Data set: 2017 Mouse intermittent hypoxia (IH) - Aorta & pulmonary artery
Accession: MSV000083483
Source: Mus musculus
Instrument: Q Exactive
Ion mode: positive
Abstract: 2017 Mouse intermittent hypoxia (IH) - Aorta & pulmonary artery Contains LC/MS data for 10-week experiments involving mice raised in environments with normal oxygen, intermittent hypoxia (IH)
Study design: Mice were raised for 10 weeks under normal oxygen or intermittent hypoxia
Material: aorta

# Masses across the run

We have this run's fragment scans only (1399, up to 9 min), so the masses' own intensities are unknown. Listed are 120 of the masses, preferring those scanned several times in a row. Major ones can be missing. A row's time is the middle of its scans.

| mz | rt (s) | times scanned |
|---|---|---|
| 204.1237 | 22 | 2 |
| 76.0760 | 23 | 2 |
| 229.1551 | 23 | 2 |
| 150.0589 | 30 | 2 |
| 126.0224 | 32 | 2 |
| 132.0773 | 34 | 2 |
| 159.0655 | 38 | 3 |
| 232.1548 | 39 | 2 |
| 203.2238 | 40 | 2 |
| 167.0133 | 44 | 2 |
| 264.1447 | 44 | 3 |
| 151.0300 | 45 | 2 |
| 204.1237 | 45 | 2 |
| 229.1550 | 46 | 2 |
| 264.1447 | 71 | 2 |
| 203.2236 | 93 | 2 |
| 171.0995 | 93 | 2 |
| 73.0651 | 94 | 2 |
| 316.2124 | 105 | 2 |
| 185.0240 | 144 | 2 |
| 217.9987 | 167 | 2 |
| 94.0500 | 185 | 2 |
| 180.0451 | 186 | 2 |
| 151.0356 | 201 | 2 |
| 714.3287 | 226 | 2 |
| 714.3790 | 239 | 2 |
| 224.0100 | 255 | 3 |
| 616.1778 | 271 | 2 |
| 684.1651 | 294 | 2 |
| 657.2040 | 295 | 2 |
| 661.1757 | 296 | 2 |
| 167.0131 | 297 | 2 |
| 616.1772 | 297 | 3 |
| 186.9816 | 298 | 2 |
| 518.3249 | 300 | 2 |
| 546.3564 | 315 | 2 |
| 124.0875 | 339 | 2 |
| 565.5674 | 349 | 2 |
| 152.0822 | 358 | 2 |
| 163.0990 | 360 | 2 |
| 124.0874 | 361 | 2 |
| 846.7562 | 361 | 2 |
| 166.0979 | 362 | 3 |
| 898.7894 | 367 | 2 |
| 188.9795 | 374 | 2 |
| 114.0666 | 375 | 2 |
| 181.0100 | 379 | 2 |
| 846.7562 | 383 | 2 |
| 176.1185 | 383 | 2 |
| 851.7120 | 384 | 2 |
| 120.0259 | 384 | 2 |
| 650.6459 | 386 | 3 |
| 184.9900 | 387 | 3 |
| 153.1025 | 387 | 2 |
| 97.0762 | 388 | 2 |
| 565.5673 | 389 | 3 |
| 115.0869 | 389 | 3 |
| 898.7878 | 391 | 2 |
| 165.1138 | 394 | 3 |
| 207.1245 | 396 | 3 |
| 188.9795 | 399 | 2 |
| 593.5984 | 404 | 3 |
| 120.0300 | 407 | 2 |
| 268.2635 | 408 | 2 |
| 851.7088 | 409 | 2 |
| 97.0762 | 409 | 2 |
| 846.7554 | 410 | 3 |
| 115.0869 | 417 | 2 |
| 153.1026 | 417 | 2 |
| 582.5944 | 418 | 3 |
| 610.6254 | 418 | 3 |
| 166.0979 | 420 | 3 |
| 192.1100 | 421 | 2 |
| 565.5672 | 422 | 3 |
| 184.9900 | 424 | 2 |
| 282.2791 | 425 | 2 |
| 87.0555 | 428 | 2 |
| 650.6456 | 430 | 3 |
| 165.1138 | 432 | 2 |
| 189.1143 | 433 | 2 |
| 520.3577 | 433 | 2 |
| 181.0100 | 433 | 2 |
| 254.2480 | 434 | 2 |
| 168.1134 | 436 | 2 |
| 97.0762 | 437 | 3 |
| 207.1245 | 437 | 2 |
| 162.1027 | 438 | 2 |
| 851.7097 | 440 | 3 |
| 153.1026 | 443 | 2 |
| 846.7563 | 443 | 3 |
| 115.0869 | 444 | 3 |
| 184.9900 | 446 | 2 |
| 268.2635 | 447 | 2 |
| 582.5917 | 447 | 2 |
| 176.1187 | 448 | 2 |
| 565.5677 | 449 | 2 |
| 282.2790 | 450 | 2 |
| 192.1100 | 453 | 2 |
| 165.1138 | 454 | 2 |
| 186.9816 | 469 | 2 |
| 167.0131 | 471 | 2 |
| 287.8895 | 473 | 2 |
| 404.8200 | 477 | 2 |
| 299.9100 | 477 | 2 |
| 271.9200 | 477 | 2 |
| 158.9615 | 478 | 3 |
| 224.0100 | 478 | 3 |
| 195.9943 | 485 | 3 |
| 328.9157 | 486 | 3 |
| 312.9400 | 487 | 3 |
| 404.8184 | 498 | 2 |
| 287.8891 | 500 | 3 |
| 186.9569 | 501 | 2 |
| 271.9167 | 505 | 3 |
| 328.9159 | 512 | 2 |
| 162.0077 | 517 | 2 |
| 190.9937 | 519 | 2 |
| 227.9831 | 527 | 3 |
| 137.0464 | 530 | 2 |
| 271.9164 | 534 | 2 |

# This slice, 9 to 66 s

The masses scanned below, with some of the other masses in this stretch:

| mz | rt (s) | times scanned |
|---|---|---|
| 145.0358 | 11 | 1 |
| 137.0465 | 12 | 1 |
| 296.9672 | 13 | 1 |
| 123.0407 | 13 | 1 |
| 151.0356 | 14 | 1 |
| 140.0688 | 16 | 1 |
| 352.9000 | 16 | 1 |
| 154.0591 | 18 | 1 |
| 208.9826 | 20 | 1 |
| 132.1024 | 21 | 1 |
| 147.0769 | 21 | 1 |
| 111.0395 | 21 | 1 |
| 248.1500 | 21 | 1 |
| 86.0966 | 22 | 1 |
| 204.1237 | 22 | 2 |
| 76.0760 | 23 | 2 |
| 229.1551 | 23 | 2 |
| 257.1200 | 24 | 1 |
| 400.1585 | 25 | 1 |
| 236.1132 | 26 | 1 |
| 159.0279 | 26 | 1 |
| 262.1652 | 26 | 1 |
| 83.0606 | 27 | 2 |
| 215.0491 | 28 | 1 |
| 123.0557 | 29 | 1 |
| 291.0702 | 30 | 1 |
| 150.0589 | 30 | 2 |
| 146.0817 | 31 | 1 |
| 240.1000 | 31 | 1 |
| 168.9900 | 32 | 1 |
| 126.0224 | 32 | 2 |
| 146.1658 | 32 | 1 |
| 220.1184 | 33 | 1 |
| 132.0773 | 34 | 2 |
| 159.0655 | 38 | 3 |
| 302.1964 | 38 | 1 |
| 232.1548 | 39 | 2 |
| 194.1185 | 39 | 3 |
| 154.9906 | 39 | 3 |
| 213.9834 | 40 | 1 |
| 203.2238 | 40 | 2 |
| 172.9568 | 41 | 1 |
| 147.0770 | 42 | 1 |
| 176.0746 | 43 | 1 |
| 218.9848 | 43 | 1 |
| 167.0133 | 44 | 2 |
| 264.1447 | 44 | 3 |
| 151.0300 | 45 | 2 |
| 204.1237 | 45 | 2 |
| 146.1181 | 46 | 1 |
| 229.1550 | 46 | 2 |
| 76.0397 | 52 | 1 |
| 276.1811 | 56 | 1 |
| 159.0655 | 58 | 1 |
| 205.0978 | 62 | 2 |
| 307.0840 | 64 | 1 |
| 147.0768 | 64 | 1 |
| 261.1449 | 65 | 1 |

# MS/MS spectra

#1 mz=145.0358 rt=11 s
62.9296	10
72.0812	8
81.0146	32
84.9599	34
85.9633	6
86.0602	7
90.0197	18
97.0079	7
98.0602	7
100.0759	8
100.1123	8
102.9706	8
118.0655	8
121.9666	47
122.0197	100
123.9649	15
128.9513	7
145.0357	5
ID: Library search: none. Formula: undetermined.

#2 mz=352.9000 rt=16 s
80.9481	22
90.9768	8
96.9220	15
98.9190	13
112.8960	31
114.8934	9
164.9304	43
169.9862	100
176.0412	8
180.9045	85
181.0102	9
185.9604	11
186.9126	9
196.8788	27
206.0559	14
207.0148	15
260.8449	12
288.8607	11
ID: Likely inorganic or metal-containing ion.

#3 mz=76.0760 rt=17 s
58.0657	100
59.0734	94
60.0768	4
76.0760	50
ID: [M+H]+ of C3H9NO, probably Trimethylamine N-oxide, C[N+](C)(C)[O-]. Likely class: Organonitrogen compounds.
Structure candidates for C3H9NO [M+H]+, most likely first: Trimethylamine N-oxide, C[N+](C)(C)[O-] 79%; something else 21%
Peaks: 76.0760 = C3H10NO+ precursor; 58.0657 = C3H8N+ (loss of H2O)

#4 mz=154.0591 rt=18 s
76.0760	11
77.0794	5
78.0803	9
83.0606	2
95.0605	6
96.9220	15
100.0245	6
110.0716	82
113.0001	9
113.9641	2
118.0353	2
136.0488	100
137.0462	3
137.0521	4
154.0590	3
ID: Tentative composition C4H9N3NaO2+. This ion alone may not settle the call.

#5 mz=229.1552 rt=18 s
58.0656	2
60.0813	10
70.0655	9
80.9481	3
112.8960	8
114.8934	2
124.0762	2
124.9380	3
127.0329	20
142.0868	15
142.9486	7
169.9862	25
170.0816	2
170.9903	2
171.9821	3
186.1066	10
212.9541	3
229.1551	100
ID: Tentative composition C11H21N2O3+. A better scan would help confirm this.

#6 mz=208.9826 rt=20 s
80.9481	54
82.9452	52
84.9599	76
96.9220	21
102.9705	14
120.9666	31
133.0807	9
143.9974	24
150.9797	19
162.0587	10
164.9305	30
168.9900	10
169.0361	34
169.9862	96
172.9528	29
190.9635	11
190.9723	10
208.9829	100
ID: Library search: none. Formula: undetermined.

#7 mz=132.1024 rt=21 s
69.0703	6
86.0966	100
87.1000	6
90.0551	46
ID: Tentatively Leucine, CC(C)CC(N)C(=O)O or a related isomer (C6H13NO2, [M+H]+). Likely class: Carboxylic acids and derivatives.
Peaks: 90.0551 = C3H8NO2+ (loss of C3H6); 86.0966 = C5H12N+ (loss of CH2O2); 69.0703 = C5H9+ (loss of CH5NO2)

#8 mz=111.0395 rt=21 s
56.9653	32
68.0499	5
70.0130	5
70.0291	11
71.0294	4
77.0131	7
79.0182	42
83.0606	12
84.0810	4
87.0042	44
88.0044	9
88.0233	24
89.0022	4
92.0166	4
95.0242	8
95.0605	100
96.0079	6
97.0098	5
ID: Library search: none. Formula: undetermined.

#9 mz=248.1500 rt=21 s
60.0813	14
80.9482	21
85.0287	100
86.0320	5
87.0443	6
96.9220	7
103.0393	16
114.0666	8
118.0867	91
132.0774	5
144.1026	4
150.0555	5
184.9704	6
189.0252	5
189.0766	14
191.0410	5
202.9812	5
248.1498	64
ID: Level 3: CAR 4:0;O | C11H21NO5 | [M+H]+.
Peaks: 248.1498 = C11H22NO5+ precursor; 189.0766 = C8H13O5+ (loss of C3H9N); 150.0555 = C8H8NO2+; 144.1026 = C7H14NO2+; 118.0867 = C5H12NO2+; 103.0393 = C4H7O3+; 87.0443 = C4H7O2+; 85.0287 = C4H5O2+; 60.0813 = C3H10N+

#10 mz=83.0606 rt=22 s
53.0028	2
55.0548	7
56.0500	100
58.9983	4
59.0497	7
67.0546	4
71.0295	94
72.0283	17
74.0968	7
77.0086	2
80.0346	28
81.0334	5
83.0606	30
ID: Ion formula C4H7N2+; adduct and structure open. A better scan would help confirm this.

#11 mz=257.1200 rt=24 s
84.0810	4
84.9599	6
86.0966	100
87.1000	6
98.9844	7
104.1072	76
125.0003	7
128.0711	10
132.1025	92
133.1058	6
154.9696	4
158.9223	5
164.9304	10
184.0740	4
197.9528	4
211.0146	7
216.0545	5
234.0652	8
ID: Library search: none. Formula: undetermined.

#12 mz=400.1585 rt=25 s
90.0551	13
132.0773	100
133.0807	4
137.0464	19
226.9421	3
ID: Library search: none. Formula: undetermined. Fragments with one fitting formula: 137.0464 C5H5N4O+, 90.0551 C3H8NO2+.

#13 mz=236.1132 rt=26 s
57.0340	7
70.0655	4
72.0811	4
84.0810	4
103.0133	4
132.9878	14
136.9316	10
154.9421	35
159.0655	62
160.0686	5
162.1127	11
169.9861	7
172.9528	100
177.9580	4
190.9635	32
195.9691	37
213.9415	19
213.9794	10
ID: Ion formula C9H18NO6+; adduct and structure open. Much of the strong signal is not assigned to this ion.

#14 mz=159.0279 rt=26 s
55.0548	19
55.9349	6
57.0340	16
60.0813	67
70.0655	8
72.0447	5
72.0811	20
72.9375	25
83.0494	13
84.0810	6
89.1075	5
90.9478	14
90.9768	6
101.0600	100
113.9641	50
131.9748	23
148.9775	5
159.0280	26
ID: Likely inorganic or metal-containing ion.

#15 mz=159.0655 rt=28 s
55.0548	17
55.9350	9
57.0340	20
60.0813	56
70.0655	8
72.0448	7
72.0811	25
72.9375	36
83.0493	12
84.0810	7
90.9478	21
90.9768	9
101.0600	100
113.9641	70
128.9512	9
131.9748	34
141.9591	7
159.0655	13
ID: Ion formula C7H11O4+; adduct and structure open. May be an in-source fragment. Much of the strong signal is not assigned to this ion.

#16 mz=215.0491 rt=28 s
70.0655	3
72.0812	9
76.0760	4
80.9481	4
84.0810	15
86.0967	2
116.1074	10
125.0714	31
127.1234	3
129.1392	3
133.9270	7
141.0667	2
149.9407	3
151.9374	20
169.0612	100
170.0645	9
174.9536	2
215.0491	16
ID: Tentative composition C8H11N2O3S+. A better scan would help confirm this.
Peaks: 215.0491 = C8H11N2O3S+ precursor; 169.0612 = C7H9N2O3+ (loss of CH2S); 125.0714 = C6H9N2O+ (loss of C2H2O2S); 84.0810 = C5H10N+

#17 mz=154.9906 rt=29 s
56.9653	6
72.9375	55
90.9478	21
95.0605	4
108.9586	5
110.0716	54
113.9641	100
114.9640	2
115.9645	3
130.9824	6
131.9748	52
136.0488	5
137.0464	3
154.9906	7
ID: Likely inorganic or metal-containing ion.

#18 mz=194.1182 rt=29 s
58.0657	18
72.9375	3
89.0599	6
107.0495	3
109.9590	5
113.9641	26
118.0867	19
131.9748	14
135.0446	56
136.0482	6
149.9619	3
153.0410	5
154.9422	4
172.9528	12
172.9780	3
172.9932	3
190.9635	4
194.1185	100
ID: Likely formula C11H15NO2 ([M+H]+, ion C11H16NO2+).
Peaks: 194.1185 = C11H16NO2+ precursor; 135.0446 = C8H7O2+ (loss of C3H9N); 118.0867 = C5H12NO2+ (loss of C6H4); 107.0495 = C7H7O+ (loss of C4H9NO); 58.0657 = C3H8N+

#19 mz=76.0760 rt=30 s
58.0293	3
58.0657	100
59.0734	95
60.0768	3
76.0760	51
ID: [M+H]+ of C3H9NO, probably Trimethylamine N-oxide, C[N+](C)(C)[O-]. Likely class: Organonitrogen compounds.
Structure candidates for C3H9NO [M+H]+, most likely first: Trimethylamine N-oxide, C[N+](C)(C)[O-] 90%; something else 10%
Peaks: 76.0760 = C3H10NO+ precursor; 58.0657 = C3H8N+ (loss of H2O)

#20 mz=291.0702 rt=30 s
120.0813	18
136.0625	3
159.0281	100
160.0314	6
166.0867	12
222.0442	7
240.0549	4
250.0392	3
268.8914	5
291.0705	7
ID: [M+Na]+ of C10H12N4O5, probably Inosine, O=c1nc[nH]c2c1ncn2C1OC(CO)C(O)C1O.
Structure candidates for C10H12N4O5 [M+Na]+, most likely first: Inosine, O=c1nc[nH]c2c1ncn2C1OC(CO)C(O)C1O 74%; something else 26%
Peaks: 291.0705 = C10H12N4NaO5+ precursor; 166.0867 = C9H12NO2+; 159.0281 = C5H4N4NaO+; 120.0813 = C8H10N+

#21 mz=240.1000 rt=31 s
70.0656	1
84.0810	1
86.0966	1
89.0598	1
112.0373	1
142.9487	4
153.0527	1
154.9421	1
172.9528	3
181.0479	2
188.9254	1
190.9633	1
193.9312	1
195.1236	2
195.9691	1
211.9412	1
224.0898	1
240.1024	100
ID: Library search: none. Formula: undetermined. Fragments with one fitting formula: 89.0598 C4H9O2+, 86.0966 C5H12N+, 84.0810 C5H10N+, 70.0656 C4H8N+. Often a marker: 89.0598 (polyethylene glycol unit), 86.0966 (leucine or isoleucine immonium), 84.0810 (lysine or pipecolate immonium); isomers are possible.

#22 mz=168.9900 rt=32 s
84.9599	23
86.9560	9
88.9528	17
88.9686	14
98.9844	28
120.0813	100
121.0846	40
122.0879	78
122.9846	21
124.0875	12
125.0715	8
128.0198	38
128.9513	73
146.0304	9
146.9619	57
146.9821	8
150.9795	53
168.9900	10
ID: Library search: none. Formula: undetermined. Precursor loses H2O to 150.9795, CH2O2 to 122.9846.

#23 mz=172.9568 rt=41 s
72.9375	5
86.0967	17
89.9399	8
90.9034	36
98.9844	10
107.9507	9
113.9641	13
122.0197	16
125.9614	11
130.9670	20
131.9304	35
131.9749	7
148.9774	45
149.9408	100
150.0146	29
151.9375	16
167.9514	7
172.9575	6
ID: Likely inorganic or metal-containing ion.

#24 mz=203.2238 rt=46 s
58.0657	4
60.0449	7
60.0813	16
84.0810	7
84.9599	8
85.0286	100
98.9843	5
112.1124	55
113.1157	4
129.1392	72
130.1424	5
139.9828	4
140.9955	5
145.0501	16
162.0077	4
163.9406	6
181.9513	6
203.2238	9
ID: Ion formula C10H27N4+; adduct and structure open. Much of the strong signal is not assigned to this ion.

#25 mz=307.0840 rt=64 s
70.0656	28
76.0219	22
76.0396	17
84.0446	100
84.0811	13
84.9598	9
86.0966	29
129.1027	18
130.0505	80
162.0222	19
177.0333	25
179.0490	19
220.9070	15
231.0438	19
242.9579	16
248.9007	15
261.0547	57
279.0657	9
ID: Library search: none. Formula: undetermined. Fragments with one fitting formula: 86.0966 C5H12N+, 84.0811 C5H10N+, 84.0446 C4H6NO+, 76.0396 C2H6NO2+, 70.0656 C4H8N+. Often a marker: 86.0966 (leucine or isoleucine immonium), 84.0446 (glutamate or glutamine fragment), 70.0656 (proline immonium); isomers are possible.

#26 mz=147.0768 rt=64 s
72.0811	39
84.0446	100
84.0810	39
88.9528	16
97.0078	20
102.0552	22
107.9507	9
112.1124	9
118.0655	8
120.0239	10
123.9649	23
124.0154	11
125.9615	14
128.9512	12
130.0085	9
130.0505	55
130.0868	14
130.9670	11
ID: [M+H]+ of C5H10N2O3, probably Glutamine, NC(=O)CCC(N)C(=O)O. Likely class: Carboxylic acids and derivatives. A better scan would help confirm this.
Structure candidates for C5H10N2O3 [M+H]+, most likely first: Glutamine, NC(=O)CCC(N)C(=O)O 89%; something else 11%
Peaks: 130.0505 = C5H8NO3+ (loss of NH3); 102.0552 = C4H8NO2+ (loss of CH3NO); 84.0446 = C4H6NO+ (loss of CH5NO2); 72.0811 = C4H10N+ (loss of CHNO3)

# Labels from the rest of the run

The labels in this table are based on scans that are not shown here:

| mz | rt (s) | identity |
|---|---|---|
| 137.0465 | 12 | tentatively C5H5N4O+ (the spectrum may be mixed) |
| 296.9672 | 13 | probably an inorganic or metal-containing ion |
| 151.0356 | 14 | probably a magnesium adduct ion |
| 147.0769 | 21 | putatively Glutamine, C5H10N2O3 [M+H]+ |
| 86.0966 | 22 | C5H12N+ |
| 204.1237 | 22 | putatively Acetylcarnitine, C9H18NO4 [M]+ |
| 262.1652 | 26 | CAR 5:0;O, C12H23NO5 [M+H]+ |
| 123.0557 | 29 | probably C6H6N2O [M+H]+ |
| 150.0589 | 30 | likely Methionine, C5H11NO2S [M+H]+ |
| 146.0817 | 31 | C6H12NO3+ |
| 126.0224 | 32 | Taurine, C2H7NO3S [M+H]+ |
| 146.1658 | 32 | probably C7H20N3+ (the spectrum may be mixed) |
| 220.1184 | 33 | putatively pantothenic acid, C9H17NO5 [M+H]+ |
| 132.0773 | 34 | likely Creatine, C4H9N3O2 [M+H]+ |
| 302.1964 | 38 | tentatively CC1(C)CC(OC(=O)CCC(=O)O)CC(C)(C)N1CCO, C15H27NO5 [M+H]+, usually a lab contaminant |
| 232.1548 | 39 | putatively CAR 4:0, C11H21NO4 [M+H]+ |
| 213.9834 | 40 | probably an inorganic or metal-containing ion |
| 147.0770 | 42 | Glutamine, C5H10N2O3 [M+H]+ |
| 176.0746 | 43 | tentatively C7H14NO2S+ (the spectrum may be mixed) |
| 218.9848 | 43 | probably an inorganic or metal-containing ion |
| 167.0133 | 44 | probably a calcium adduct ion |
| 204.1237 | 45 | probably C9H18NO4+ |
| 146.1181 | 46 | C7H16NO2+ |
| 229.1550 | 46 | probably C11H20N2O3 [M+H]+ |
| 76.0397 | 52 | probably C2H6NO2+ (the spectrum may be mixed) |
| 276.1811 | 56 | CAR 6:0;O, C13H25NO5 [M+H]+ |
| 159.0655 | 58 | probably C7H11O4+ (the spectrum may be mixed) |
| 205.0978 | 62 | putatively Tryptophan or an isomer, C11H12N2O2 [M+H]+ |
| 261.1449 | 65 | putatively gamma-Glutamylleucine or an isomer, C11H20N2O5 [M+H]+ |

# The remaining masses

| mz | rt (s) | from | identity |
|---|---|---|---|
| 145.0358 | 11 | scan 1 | unknown |
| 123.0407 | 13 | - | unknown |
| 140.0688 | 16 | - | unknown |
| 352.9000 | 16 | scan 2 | probably an inorganic or metal-containing ion |
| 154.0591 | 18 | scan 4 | tentatively C4H9N3NaO2+ |
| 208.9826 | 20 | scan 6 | unknown |
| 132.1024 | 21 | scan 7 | tentatively Leucine or an isomer, C6H13NO2 [M+H]+ |
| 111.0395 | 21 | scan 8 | unknown |
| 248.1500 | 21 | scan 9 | CAR 4:0;O, C11H21NO5 [M+H]+ |
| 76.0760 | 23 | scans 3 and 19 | likely Trimethylamine N-oxide, C3H9NO [M+H]+ |
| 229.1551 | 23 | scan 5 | tentatively C11H21N2O3+ |
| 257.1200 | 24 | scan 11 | unknown |
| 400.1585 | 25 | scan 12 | unknown |
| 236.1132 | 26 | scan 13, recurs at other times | probably C9H18NO6+ (the spectrum may be mixed) (perhaps background, or a peak's tail) |
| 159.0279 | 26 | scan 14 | probably an inorganic or metal-containing ion |
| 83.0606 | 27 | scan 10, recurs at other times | probably C4H7N2+ (perhaps background, or a peak's tail) |
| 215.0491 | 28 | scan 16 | tentatively C8H11N2O3S+ |
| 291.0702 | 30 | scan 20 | likely Inosine, C10H12N4O5 [M+Na]+ |
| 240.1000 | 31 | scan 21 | unknown |
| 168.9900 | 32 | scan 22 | unknown |
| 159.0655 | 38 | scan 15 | probably C7H11O4+ (the spectrum may be mixed) |
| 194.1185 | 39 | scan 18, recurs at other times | probably C11H15NO2 [M+H]+ (perhaps background, or a peak's tail) |
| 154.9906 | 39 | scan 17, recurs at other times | probably an inorganic or metal-containing ion (perhaps background, or a peak's tail) |
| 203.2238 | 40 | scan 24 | probably C10H27N4+ (the spectrum may be mixed) |
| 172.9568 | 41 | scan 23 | probably an inorganic or metal-containing ion |
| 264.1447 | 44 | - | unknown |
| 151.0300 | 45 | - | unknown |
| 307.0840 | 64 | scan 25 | unknown |
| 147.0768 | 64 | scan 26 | likely Glutamine, C5H10N2O3 [M+H]+ |